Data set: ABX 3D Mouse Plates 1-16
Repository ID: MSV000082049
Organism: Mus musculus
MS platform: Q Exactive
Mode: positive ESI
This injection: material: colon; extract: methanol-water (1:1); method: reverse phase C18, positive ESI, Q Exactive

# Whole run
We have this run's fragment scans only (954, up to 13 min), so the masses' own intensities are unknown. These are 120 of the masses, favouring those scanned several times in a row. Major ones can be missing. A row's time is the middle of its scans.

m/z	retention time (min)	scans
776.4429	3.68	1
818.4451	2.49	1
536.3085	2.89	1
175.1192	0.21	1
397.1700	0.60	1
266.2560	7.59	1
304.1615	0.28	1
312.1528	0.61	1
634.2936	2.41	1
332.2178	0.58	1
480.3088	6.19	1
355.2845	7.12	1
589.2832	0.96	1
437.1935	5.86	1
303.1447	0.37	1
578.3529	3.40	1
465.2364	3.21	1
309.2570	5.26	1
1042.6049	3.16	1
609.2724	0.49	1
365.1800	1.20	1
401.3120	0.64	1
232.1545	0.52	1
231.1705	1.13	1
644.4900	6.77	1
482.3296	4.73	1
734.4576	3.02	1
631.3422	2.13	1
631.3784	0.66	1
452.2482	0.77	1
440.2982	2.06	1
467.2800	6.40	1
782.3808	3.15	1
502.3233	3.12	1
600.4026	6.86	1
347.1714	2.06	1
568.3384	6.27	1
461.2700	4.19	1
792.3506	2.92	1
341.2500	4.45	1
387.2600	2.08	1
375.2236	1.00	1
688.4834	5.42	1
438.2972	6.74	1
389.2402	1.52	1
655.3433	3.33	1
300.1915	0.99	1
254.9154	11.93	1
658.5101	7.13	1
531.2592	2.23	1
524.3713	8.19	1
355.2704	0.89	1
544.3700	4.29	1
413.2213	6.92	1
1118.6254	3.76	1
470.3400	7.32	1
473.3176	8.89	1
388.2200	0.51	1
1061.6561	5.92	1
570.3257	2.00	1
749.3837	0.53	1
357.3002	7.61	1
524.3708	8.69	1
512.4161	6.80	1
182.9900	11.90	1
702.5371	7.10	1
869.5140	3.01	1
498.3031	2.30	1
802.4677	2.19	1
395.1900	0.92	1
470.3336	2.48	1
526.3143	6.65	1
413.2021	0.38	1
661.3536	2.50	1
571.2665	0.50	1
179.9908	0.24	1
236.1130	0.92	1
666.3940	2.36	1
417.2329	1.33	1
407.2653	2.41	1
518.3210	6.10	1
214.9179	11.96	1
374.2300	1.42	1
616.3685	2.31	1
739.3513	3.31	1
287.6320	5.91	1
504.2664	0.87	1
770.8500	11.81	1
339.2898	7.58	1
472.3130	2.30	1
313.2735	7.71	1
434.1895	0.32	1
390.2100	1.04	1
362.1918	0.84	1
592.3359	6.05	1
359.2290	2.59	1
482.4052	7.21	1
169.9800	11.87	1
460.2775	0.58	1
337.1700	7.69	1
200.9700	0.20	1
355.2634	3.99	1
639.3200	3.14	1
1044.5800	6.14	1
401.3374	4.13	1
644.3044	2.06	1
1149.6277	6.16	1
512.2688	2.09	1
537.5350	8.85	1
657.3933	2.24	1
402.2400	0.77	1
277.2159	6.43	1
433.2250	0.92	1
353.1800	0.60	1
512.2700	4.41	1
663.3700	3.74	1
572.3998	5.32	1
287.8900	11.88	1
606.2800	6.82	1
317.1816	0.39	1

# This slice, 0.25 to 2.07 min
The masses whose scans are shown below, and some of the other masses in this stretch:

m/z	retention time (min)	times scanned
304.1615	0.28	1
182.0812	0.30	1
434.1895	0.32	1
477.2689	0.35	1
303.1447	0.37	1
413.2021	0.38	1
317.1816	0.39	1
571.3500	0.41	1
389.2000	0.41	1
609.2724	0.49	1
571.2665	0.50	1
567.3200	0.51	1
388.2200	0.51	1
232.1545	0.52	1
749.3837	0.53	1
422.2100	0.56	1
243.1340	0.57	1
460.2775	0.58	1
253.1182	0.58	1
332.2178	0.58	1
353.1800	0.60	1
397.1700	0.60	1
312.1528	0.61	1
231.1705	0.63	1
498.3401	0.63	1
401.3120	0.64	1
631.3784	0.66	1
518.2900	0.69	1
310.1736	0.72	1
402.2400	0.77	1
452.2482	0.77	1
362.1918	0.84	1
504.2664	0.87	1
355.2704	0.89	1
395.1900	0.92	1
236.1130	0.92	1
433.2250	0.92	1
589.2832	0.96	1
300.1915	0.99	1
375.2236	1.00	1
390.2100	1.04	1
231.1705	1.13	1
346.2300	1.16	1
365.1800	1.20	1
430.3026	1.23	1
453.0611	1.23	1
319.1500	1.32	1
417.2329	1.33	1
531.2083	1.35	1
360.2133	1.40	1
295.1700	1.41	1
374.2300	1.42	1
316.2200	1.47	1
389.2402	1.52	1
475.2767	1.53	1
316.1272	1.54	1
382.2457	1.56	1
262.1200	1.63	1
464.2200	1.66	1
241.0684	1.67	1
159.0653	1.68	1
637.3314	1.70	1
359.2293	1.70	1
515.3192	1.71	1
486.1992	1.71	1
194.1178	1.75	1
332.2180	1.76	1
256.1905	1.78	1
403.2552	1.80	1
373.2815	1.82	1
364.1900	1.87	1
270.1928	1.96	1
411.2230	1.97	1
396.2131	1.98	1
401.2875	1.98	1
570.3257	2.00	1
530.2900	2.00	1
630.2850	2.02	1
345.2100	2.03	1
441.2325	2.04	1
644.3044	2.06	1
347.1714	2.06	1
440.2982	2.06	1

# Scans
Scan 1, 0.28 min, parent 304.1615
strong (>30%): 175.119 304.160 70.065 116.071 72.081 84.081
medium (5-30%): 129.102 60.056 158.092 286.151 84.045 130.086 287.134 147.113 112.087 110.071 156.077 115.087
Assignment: C11H22N5O5+; most likely C11H21N5O5 as [M+H]+. No structure assigned. Estimated probability 0.90.
Peak assignments:
m/z 70.065 C4H8N+
m/z 72.081 C4H10N+
m/z 84.045 C4H6NO+
m/z 84.081 C5H10N+
m/z 110.071 C5H8N3+
m/z 112.087 C5H10N3+
m/z 115.087 C5H11N2O+
m/z 116.071 C5H10NO2+
m/z 130.086 C6H12NO2+
m/z 147.113 C6H15N2O2+
m/z 156.077 C6H10N3O2+
m/z 158.092 C6H12N3O2+
m/z 175.119 C6H15N4O2+
m/z 286.151 C11H20N5O4+ (H2O lost)
m/z 287.134 C11H19N4O5+ (NH3 lost)
m/z 304.160 precursor
Ranked candidates for C11H21N5O5 [M+H]+:
0.10 gamma-Glutamylarginine, N=C(N)NCCCC(NC(=O)CCC(N)C(=O)O)C(=O)O
0.90 none of these

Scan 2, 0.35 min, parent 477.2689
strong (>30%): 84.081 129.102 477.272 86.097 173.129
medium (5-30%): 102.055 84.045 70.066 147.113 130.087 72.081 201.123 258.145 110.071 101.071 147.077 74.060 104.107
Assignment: Small ions: 173.129 C8H17N2O2+, 147.113 C6H15N2O2+, 147.077 C5H11N2O3+, 130.087 C6H12NO2+, 110.071 C5H8N3+, 104.107 C5H14NO+, 102.055 C4H8NO2+, 101.071 C4H9N2O+, 86.097 C5H12N+, 84.081 C5H10N+, 84.045 C4H6NO+, 74.060 C3H8NO+, 72.081 C4H10N+, 70.066 C4H8N+. Commonly read as 86.097 (leucine or isoleucine immonium), 84.081 (lysine or pipecolate immonium), 84.045 (glutamate or glutamine fragment), though other structures fit. Formula: undetermined. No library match.

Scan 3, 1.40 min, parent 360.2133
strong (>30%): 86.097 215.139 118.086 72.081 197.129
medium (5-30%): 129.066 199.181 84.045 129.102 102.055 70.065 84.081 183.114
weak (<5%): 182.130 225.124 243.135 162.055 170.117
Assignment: [M+H]+ of C16H29N3O6; a weak lead is Glu-Ile-Val, CCC(C)C(NC(=O)C(N)CCC(=O)O)C(=O)NC(C(=O)O)C(C)C or something close to it. Estimated probability 0.51. Class: Polypeptides.
Peak assignments:
m/z 70.065 C4H8N+
m/z 72.081 C4H10N+
m/z 84.045 C4H6NO+
m/z 84.081 C5H10N+
m/z 86.097 C5H12N+
m/z 102.055 C4H8NO2+
m/z 118.086 C5H12NO2+
m/z 129.066 C5H9N2O2+
m/z 182.130 C9H16N3O+
m/z 183.114 C9H15N2O2+
m/z 197.129 C10H17N2O2+
m/z 199.181 C11H23N2O+
m/z 215.139 C10H19N2O3+
Ranked candidates for C16H29N3O6 [M+H]+:
0.34 Glu-Ile-Val, CCC(C)C(NC(=O)C(N)CCC(=O)O)C(=O)NC(C(=O)O)C(C)C
0.09 Glu-Leu-Val, CC(C)CC(NC(=O)C(N)CCC(=O)O)C(=O)NC(C(=O)O)C(C)C
0.57 none of these

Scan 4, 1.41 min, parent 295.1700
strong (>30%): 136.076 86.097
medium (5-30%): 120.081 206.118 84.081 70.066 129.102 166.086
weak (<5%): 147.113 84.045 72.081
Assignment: Small ions: 120.081 C8H10N+, 86.097 C5H12N+, 84.081 C5H10N+, 70.066 C4H8N+. Commonly read as 120.081 (phenylalanine immonium), 86.097 (leucine or isoleucine immonium), though other structures fit. Formula: undetermined. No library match.

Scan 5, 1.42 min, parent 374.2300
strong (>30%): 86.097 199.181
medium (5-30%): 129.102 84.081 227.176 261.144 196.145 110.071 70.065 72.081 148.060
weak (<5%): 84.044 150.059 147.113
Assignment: [M+H]+ of C17H31N3O6; a weak lead is Ile-Ile-Glu, CCC(C)C(N)C(=O)NC(C(=O)NC(CCC(=O)O)C(=O)O)C(C)CC or something close to it. Estimated probability 0.51.
Peak assignments:
m/z 70.065 C4H8N+
m/z 72.081 C4H10N+
m/z 84.044 C4H6NO+
m/z 84.081 C5H10N+
m/z 86.097 C5H12N+
m/z 110.071 C5H8N3+
m/z 147.113 C6H15N2O2+
m/z 148.060 C5H10NO4+
m/z 196.145 C10H18N3O+
m/z 199.181 C11H23N2O+
m/z 227.176 C12H23N2O2+
m/z 261.144 C11H21N2O5+
Ranked candidates for C17H31N3O6 [M+H]+:
0.16 Ile-Ile-Glu, CCC(C)C(N)C(=O)NC(C(=O)NC(CCC(=O)O)C(=O)O)C(C)CC
0.10 Leu-Leu-Glu, CC(C)CC(N)C(=O)NC(CC(C)C)C(=O)NC(CCC(=O)O)C(=O)O
0.07 Ile-Leu-Glu, CCC(C)C(N)C(=O)NC(CC(C)C)C(=O)NC(CCC(=O)O)C(=O)O
0.05 Leu-Ile-Glu, CCC(C)C(NC(=O)C(N)CC(C)C)C(=O)NC(CCC(=O)O)C(=O)O
0.62 none of these

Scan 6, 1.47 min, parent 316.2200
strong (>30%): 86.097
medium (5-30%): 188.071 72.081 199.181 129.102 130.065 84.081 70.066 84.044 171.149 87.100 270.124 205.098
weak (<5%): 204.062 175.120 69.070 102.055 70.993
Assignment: Small ions: 86.097 C5H12N+, 84.081 C5H10N+, 84.044 C4H6NO+, 72.081 C4H10N+, 70.066 C4H8N+. Commonly read as 86.097 (leucine or isoleucine immonium), 84.081 (lysine or pipecolate immonium), 70.066 (proline immonium), though other structures fit. Formula: undetermined. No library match.

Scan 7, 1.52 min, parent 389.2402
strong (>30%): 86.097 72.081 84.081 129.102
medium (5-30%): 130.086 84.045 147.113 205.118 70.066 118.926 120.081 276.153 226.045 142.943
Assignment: C17H33N4O6+; most likely C17H32N4O6 as [M+H]+. No structure assigned. Estimated probability 0.85.
Peak assignments:
m/z 70.066 C4H8N+
m/z 72.081 C4H10N+
m/z 84.045 C4H6NO+
m/z 84.081 C5H10N+
m/z 86.097 C5H12N+
m/z 120.081 C8H10N+
m/z 130.086 C6H12NO2+
m/z 147.113 C6H15N2O2+
m/z 205.118 C8H17N2O4+

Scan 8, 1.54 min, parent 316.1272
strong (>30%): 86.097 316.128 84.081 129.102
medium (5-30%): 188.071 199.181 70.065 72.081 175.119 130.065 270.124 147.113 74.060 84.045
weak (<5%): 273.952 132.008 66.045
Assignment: Small ions: 147.113 C6H15N2O2+, 130.065 C9H8N+, 86.097 C5H12N+, 84.081 C5H10N+, 84.045 C4H6NO+, 74.060 C3H8NO+, 72.081 C4H10N+, 70.065 C4H8N+. Commonly read as 86.097 (leucine or isoleucine immonium), 84.081 (lysine or pipecolate immonium), though other structures fit. Formula: undetermined. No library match.

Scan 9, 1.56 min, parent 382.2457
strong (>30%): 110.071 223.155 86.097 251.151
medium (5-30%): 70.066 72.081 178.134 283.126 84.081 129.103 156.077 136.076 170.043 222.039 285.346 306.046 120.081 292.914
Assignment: [M+H]+ of C18H31N5O4; a weak lead is CCC(C)C(NC(=O)C(Cc1cnc[nH]1)NC(=O)C(N)CC(C)C)C(=O)O or something close to it. Estimated probability 0.52. Class: Polypeptides.
Peak assignments:
m/z 70.066 C4H8N+
m/z 72.081 C4H10N+
m/z 84.081 C5H10N+
m/z 86.097 C5H12N+
m/z 110.071 C5H8N3+
m/z 120.081 C8H10N+
m/z 136.076 C8H10NO+
m/z 156.077 C6H10N3O2+
m/z 178.134 C10H16N3+
m/z 223.155 C11H19N4O+
m/z 251.151 C12H19N4O2+

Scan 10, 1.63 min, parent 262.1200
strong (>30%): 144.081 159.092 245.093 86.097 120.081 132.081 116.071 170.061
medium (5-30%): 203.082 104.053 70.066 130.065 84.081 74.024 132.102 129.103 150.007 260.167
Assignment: [M+H]+ of C13H15N3O3; probably Trp-gly, NC(Cc1c[nH]c2ccccc12)C(=O)NCC(=O)O or a near isomer. Estimated probability 0.87.
Peak assignments:
m/z 70.066 C4H8N+
m/z 74.024 C2H4NO2+
m/z 84.081 C5H10N+
m/z 86.097 C5H12N+
m/z 116.071 C5H10NO2+
m/z 120.081 C8H10N+
m/z 130.065 C9H8N+
m/z 132.081 C9H10N+
m/z 144.081 C10H10N+
m/z 159.092 C10H11N2+
m/z 170.061 C11H8NO+ (C2H8N2O2 lost)
m/z 203.082 C11H11N2O2+ (C2H5NO lost)
m/z 245.093 C13H13N2O3+ (NH3 lost)

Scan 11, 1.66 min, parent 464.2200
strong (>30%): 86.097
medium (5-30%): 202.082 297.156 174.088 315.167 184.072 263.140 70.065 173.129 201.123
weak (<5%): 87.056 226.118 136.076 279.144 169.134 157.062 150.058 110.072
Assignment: C18H34N5O7S+; most likely C18H33N5O7S as [M+H]+. No structure assigned. Estimated probability 0.83.
Peak assignments:
m/z 70.065 C4H8N+
m/z 86.097 C5H12N+
m/z 87.056 C3H7N2O+
m/z 136.076 C8H10NO+
m/z 157.062 C6H9N2O3+
m/z 169.134 C9H17N2O+
m/z 173.129 C8H17N2O2+
m/z 174.088 C6H12N3O3+
m/z 201.123 C9H17N2O3+
m/z 202.082 C7H12N3O4+
m/z 226.118 C10H16N3O3+
m/z 297.156 C13H21N4O4+
m/z 315.167 C13H23N4O5+
Ranked candidates for C18H33N5O7S [M+H]+:
0.10 CCC(C)C(NC(=O)C(CO)NC(=O)C(N)CC(N)=O)C(=O)NC(CCSC)C(=O)O (in silico)
0.06 CSCCC(NC(=O)C(CC(C)C)NC(=O)C(CO)NC(=O)C(N)CC(N)=O)C(=O)O (in silico)
0.84 none of these

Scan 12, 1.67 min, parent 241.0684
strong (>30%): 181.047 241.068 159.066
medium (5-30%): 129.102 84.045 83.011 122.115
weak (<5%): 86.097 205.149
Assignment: Tentatively triacetin, CC(=O)OCC(COC(C)=O)OC(C)=O (C9H14O6, [M+Na]+). Estimated probability 0.68.
Peak assignments:
m/z 83.011 C2H4NaO2+
m/z 159.066 C7H11O4+ (C2H3NaO2 lost)
m/z 181.047 C7H10NaO4+ (C2H4O2 lost)
m/z 241.068 precursor
Ranked candidates for C9H14O6 [M+Na]+:
0.68 triacetin, CC(=O)OCC(COC(C)=O)OC(C)=O
0.32 none of these

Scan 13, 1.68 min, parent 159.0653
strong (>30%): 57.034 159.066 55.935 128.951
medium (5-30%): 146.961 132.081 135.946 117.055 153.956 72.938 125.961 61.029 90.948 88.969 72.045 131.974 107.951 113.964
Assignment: Tentative composition C7H11O4+. Possibly formed in the source.

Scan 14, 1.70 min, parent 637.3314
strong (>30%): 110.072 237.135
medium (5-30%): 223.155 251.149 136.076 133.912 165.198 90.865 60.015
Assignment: Small ions: 136.076 C8H10NO+, 110.072 C5H8N3+. Commonly read as 110.072 (histidine immonium), though other structures fit. Formula: undetermined. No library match.

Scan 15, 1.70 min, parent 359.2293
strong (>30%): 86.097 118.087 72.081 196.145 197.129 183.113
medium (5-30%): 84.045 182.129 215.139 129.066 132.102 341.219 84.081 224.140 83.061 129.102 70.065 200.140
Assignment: [M+H]+ of C16H30N4O5; a weak lead is Gln-Val-Leu, CC(C)CC(NC(=O)C(NC(=O)C(N)CCC(N)=O)C(C)C)C(=O)O or something close to it. Estimated probability 0.51.
Peak assignments:
m/z 70.065 C4H8N+
m/z 72.081 C4H10N+
m/z 83.061 C4H7N2+
m/z 84.045 C4H6NO+
m/z 84.081 C5H10N+
m/z 86.097 C5H12N+
m/z 118.087 C5H12NO2+
m/z 129.066 C5H9N2O2+
m/z 132.102 C6H14NO2+
m/z 182.129 C9H16N3O+
m/z 183.113 C9H15N2O2+
m/z 196.145 C10H18N3O+
m/z 197.129 C10H17N2O2+
m/z 200.140 C9H18N3O2+
m/z 215.139 C10H19N2O3+
m/z 224.140 C11H18N3O2+
m/z 341.219 C16H29N4O4+ (H2O lost)
Ranked candidates for C16H30N4O5 [M+H]+:
0.17 Gln-Val-Leu, CC(C)CC(NC(=O)C(NC(=O)C(N)CCC(N)=O)C(C)C)C(=O)O
0.10 Gln-Val-Ile, CCC(C)C(NC(=O)C(NC(=O)C(N)CCC(N)=O)C(C)C)C(=O)O
0.05 Gln-Leu-Val, CC(C)CC(NC(=O)C(N)CCC(N)=O)C(=O)NC(C(=O)O)C(C)C
0.68 none of these

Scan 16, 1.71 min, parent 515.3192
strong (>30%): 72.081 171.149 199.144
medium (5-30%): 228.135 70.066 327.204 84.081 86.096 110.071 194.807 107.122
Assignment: C23H43N6O7+; most likely C23H42N6O7 as [M+H]+. No structure assigned. Estimated probability 0.80.
Peak assignments:
m/z 70.066 C4H8N+
m/z 72.081 C4H10N+
m/z 84.081 C5H10N+
m/z 86.096 C5H12N+
m/z 110.071 C5H8N3+
m/z 171.149 C9H19N2O+
m/z 199.144 C10H19N2O2+
m/z 228.135 C10H18N3O3+
Ranked candidates for C23H42N6O7 [M+H]+:
0.13 CC(NC(=O)C(NC(=O)C(C)NC(=O)CNC(=O)C(NC(=O)C(N)C(C)C)C(C)C)C(C)C)C(=O)O (in silico)
0.87 none of these

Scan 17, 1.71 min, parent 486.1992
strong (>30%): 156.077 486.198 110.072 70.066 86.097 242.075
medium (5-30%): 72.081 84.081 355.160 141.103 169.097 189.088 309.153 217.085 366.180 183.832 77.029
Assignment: C18H33N5NaO7S+; most likely C18H33N5O7S as [M+Na]+. No structure assigned. This ion alone may not settle the call. Estimated probability 0.79.
Peak assignments:
m/z 70.066 C4H8N+
m/z 72.081 C4H10N+
m/z 84.081 C5H10N+
m/z 86.097 C5H12N+
m/z 110.072 C5H8N3+
m/z 141.103 C7H13N2O+
m/z 156.077 C6H10N3O2+
m/z 169.097 C8H13N2O2+
m/z 189.088 C7H13N2O4+
m/z 355.160 C13H24N4NaO6+
m/z 366.180 C13H28N5O5S+
m/z 486.198 precursor

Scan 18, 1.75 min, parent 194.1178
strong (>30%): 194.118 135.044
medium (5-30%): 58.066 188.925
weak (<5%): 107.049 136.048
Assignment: Tentatively (4-carboxyphenyl)methyl-trimethylazanium, C[N+](C)(C)Cc1ccc(C(=O)O)cc1 (C11H16NO2, [M]+). Estimated probability 0.58.
Peak assignments:
m/z 58.066 C3H8N+
m/z 107.049 C7H7O+ (C4H9NO lost)
m/z 135.044 C8H7O2+ (C3H9N lost)
m/z 194.118 precursor
Ranked candidates for C11H16NO2 [M]+:
0.58 (4-carboxyphenyl)methyl-trimethylazanium, C[N+](C)(C)Cc1ccc(C(=O)O)cc1
0.06 (3-carboxyphenyl)methyl-trimethylazanium, C[N+](C)(C)Cc1cccc(C(=O)O)c1
0.36 none of these

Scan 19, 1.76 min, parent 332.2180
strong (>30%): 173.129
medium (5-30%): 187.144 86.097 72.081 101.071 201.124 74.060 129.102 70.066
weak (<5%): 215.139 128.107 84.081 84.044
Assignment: C15H30N3O5+; most likely C15H29N3O5 as [M+H]+. No structure assigned. Estimated probability 0.98.
Peak assignments:
m/z 70.066 C4H8N+
m/z 72.081 C4H10N+
m/z 74.060 C3H8NO+
m/z 86.097 C5H12N+
m/z 101.071 C4H9N2O+
m/z 173.129 C8H17N2O2+
m/z 187.144 C9H19N2O2+
m/z 201.124 C9H17N2O3+
Ranked candidates for C15H29N3O5 [M+H]+:
0.20 Thr-Val-Leu, CC(C)CC(NC(=O)C(NC(=O)C(N)C(C)O)C(C)C)C(=O)O
0.14 Thr-Val-Ile, CCC(C)C(NC(=O)C(NC(=O)C(N)C(C)O)C(C)C)C(=O)O
0.66 none of these

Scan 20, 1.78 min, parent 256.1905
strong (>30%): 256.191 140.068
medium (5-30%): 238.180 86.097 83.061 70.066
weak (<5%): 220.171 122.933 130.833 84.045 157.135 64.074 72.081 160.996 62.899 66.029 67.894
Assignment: Tentative composition C14H26NO3+. A better scan would help confirm this.

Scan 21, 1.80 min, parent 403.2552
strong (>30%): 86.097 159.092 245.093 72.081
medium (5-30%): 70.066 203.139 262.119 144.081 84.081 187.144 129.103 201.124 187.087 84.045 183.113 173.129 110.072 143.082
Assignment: C18H35N4O6+; most likely C18H34N4O6 as [M+H]+. No structure assigned. Estimated probability 0.86.
Peak assignments:
m/z 70.066 C4H8N+
m/z 72.081 C4H10N+
m/z 84.045 C4H6NO+
m/z 84.081 C5H10N+
m/z 86.097 C5H12N+
m/z 110.072 C5H8N3+
m/z 143.082 C6H11N2O2+
m/z 144.081 C10H10N+
m/z 159.092 C10H11N2+
m/z 173.129 C8H17N2O2+
m/z 183.113 C9H15N2O2+
m/z 187.087 C11H11N2O+
m/z 187.144 C9H19N2O2+
m/z 201.124 C9H17N2O3+
m/z 203.139 C9H19N2O3+

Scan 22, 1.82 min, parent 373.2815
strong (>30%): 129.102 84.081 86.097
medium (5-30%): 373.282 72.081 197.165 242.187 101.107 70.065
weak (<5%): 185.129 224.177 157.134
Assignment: [M+H]+ of C18H36N4O4; a weak lead is Lys-Ile-Leu, CCC(C)C(NC(=O)C(N)CCCCN)C(=O)NC(CC(C)C)C(=O)O or something close to it. Estimated probability 0.52.
Peak assignments:
m/z 70.065 C4H8N+
m/z 72.081 C4H10N+
m/z 84.081 C5H10N+
m/z 86.097 C5H12N+
m/z 101.107 C5H13N2+
m/z 157.134 C8H17N2O+
m/z 185.129 C9H17N2O2+
m/z 197.165 C11H21N2O+
m/z 242.187 C12H24N3O2+
m/z 373.282 precursor

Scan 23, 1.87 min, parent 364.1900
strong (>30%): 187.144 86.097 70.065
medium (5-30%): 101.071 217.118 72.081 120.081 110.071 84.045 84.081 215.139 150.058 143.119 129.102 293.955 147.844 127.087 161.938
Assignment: [M+H]+ of C15H29N3O5S; a weak lead is Ile-Met-Thr, CCC(C)C(N)C(=O)NC(CCSC)C(=O)NC(C(=O)O)C(C)O or something close to it. Estimated probability 0.51.
Peak assignments:
m/z 70.065 C4H8N+
m/z 72.081 C4H10N+
m/z 84.045 C4H6NO+
m/z 84.081 C5H10N+
m/z 86.097 C5H12N+
m/z 101.071 C4H9N2O+
m/z 110.071 C5H8N3+
m/z 120.081 C8H10N+
m/z 127.087 C6H11N2O+
m/z 143.119 C7H15N2O+
m/z 150.058 C5H12NO2S+
m/z 187.144 C9H19N2O2+
m/z 215.139 C10H19N2O3+
m/z 217.118 C9H17N2O4+

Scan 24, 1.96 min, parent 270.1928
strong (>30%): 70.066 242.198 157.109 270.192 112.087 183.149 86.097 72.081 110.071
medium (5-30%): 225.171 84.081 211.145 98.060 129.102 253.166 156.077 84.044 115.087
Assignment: Tentative composition C12H24N5O2+. Estimated probability 0.82.
Peak assignments:
m/z 70.066 C4H8N+
m/z 72.081 C4H10N+
m/z 84.044 C4H6NO+
m/z 84.081 C5H10N+
m/z 86.097 C5H12N+
m/z 98.060 C5H8NO+
m/z 110.071 C5H8N3+
m/z 112.087 C5H10N3+
m/z 115.087 C5H11N2O+
m/z 156.077 C6H10N3O2+
m/z 157.109 C6H13N4O+
m/z 183.149 C10H19N2O+ (C2H5N3O lost)
m/z 211.145 C11H19N2O2+ (CH5N3 lost)
m/z 225.171 C11H21N4O+ (CH3NO lost)
m/z 242.198 C11H24N5O+ (CO lost)
m/z 253.166 C12H21N4O2+ (NH3 lost)
m/z 270.192 precursor

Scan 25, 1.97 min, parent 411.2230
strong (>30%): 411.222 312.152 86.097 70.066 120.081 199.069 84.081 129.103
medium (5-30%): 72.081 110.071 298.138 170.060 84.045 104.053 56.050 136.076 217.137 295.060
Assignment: Ion formula C19H31N4O6+; adduct and structure open. Possibly formed in the source. Estimated probability 0.94.
Peak assignments:
m/z 56.050 C3H6N+
m/z 70.066 C4H8N+
m/z 72.081 C4H10N+
m/z 84.045 C4H6NO+
m/z 84.081 C5H10N+
m/z 86.097 C5H12N+
m/z 110.071 C5H8N3+
m/z 120.081 C8H10N+
m/z 136.076 C8H10NO+
m/z 170.060 C11H8NO+
m/z 411.222 precursor

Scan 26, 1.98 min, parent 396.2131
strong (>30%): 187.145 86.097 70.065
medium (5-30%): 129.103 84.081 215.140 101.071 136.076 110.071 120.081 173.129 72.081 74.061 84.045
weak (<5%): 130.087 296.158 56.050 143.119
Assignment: C19H30N3O6+; most likely C19H29N3O6 as [M+H]+. No structure assigned. Estimated probability 0.97.
Peak assignments:
m/z 56.050 C3H6N+
m/z 70.065 C4H8N+
m/z 72.081 C4H10N+
m/z 74.061 C3H8NO+
m/z 84.045 C4H6NO+
m/z 84.081 C5H10N+
m/z 86.097 C5H12N+
m/z 101.071 C4H9N2O+
m/z 110.071 C5H8N3+
m/z 120.081 C8H10N+
m/z 130.087 C6H12NO2+
m/z 136.076 C8H10NO+
m/z 143.119 C7H15N2O+
m/z 173.129 C8H17N2O2+
m/z 187.145 C9H19N2O2+
m/z 215.140 C10H19N2O3+
Ranked candidates for C19H29N3O6 [M+H]+:
0.27 Thr-Leu-Tyr, CC(C)CC(NC(=O)C(N)C(C)O)C(=O)NC(Cc1ccc(O)cc1)C(=O)O
0.11 Thr-Ile-Tyr, CCC(C)C(NC(=O)C(N)C(C)O)C(=O)NC(Cc1ccc(O)cc1)C(=O)O
0.62 none of these

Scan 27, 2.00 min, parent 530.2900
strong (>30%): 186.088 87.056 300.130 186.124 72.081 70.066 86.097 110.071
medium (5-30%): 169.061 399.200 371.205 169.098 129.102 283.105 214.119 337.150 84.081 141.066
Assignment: Small ions: 169.098 C8H13N2O2+, 169.061 C7H9N2O3+, 141.066 C6H9N2O2+, 110.071 C5H8N3+, 87.056 C3H7N2O+, 86.097 C5H12N+, 84.081 C5H10N+, 72.081 C4H10N+, 70.066 C4H8N+. Commonly read as 110.071 (histidine immonium), 86.097 (leucine or isoleucine immonium), 84.081 (lysine or pipecolate immonium), though other structures fit. Formula: undetermined. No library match.

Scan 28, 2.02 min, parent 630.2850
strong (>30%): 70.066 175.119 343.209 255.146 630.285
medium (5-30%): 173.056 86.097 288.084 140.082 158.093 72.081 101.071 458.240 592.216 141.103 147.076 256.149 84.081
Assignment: C24H40N9O11+; most likely C24H39N9O11 as [M+H]+. No structure assigned. Estimated probability 0.80.
Peak assignments:
m/z 70.066 C4H8N+
m/z 72.081 C4H10N+
m/z 84.081 C5H10N+
m/z 86.097 C5H12N+
m/z 101.071 C4H9N2O+
m/z 140.082 C6H10N3O+
m/z 141.103 C7H13N2O+
m/z 147.076 C5H11N2O3+
m/z 158.093 C6H12N3O2+
m/z 173.056 C6H9N2O4+
m/z 175.119 C6H15N4O2+
m/z 255.146 C11H19N4O3+
m/z 630.285 precursor

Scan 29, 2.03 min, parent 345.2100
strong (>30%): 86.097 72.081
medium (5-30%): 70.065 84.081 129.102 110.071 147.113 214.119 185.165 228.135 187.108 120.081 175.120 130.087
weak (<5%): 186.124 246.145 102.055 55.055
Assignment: Small ions: 147.113 C6H15N2O2+, 130.087 C6H12NO2+, 120.081 C8H10N+, 110.071 C5H8N3+, 86.097 C5H12N+, 84.081 C5H10N+, 72.081 C4H10N+, 70.065 C4H8N+. Commonly read as 86.097 (leucine or isoleucine immonium), 84.081 (lysine or pipecolate immonium), 70.065 (proline immonium), though other structures fit. Formula: undetermined. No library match.

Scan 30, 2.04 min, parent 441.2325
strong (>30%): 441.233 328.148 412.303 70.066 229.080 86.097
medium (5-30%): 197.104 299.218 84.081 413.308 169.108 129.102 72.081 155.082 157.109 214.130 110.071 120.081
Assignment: Tentative composition C18H34N4NaO7+. Estimated probability 0.51.
Peak assignments:
m/z 70.066 C4H8N+
m/z 72.081 C4H10N+
m/z 84.081 C5H10N+
m/z 86.097 C5H12N+
m/z 110.071 C5H8N3+
m/z 120.081 C8H10N+
m/z 155.082 C7H11N2O2+
m/z 157.109 C6H13N4O+
m/z 169.108 C7H13N4O+
m/z 197.104 C8H13N4O2+
m/z 229.080 C7H14N2NaO5+
m/z 328.148 C12H23N3NaO6+
m/z 441.233 precursor

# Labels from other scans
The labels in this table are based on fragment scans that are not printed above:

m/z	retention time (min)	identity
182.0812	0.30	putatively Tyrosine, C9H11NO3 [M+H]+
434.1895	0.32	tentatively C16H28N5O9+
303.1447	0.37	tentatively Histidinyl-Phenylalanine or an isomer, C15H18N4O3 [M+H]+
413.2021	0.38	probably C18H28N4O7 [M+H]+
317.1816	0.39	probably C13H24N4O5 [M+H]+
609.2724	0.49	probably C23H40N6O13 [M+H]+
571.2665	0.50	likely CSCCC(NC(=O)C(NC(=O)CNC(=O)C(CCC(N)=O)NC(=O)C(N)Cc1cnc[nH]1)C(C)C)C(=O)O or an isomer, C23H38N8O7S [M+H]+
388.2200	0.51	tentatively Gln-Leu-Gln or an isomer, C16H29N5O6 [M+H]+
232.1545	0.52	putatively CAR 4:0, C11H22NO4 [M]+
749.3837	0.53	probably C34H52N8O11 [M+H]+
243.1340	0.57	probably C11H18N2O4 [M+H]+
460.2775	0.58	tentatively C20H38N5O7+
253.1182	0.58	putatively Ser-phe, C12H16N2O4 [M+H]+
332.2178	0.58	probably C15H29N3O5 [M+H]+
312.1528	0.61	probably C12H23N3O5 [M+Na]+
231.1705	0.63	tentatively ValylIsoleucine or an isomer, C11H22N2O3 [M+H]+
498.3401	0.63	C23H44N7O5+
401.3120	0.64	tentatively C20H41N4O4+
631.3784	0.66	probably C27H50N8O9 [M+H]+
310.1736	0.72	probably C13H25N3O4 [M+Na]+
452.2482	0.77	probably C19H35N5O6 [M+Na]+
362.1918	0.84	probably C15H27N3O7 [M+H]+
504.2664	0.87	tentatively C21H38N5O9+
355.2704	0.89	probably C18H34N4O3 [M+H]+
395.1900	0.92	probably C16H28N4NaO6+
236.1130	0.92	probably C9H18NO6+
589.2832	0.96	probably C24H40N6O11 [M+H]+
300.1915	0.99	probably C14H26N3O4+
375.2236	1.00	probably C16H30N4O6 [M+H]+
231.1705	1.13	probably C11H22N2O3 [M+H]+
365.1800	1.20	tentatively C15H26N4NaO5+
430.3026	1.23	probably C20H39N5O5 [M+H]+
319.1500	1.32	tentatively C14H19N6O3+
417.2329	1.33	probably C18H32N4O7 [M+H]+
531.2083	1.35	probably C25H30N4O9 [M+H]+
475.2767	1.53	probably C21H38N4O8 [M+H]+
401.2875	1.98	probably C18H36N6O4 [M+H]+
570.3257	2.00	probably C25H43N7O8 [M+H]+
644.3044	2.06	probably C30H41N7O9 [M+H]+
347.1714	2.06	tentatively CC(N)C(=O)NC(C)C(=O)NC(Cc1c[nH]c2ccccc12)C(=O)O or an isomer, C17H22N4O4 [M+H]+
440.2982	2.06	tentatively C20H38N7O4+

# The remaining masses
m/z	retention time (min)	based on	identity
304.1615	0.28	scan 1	probably C11H21N5O5 [M+H]+
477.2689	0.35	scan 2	unknown
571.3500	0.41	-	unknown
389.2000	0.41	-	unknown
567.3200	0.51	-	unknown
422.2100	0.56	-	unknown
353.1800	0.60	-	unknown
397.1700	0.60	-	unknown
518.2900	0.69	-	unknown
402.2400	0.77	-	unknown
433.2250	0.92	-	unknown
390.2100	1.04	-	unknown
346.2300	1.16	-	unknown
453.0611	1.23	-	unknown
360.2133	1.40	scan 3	tentatively Glu-Ile-Val or an isomer, C16H29N3O6 [M+H]+
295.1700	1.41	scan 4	unknown
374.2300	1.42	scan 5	tentatively Ile-Ile-Glu or an isomer, C17H31N3O6 [M+H]+
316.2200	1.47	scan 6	unknown
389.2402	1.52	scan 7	probably C17H32N4O6 [M+H]+
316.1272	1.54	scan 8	unknown
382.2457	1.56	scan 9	tentatively CCC(C)C(NC(=O)C(Cc1cnc[nH]1)NC(=O)C(N)CC(C)C)C(=O)O or an isomer, C18H31N5O4 [M+H]+
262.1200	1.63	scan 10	likely Trp-gly or an isomer, C13H15N3O3 [M+H]+
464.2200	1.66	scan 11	probably C18H33N5O7S [M+H]+
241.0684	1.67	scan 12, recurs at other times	tentatively triacetin, C9H14O6 [M+Na]+ (perhaps background, or a peak's tail)
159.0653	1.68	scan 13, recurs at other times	tentatively C7H11O4+ (perhaps background, or a peak's tail)
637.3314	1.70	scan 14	unknown
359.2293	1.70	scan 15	tentatively Gln-Val-Leu or an isomer, C16H30N4O5 [M+H]+
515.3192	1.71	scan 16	probably C23H42N6O7 [M+H]+
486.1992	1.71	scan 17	probably C18H33N5O7S [M+Na]+
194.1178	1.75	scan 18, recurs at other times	tentatively (4-carboxyphenyl)methyl-trimethylazanium, C11H16NO2 [M]+, usually a lab contaminant (perhaps background, or a peak's tail)
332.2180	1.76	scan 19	probably C15H29N3O5 [M+H]+
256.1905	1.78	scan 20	tentatively C14H26NO3+
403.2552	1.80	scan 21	probably C18H34N4O6 [M+H]+
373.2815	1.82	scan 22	tentatively Lys-Ile-Leu or an isomer, C18H36N4O4 [M+H]+
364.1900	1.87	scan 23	tentatively Ile-Met-Thr or an isomer, C15H29N3O5S [M+H]+
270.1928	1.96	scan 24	tentatively C12H24N5O2+
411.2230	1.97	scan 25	probably C19H31N4O6+
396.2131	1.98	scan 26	probably C19H29N3O6 [M+H]+
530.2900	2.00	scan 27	unknown
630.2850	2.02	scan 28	probably C24H39N9O11 [M+H]+
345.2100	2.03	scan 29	unknown
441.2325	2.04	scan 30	tentatively C18H34N4NaO7+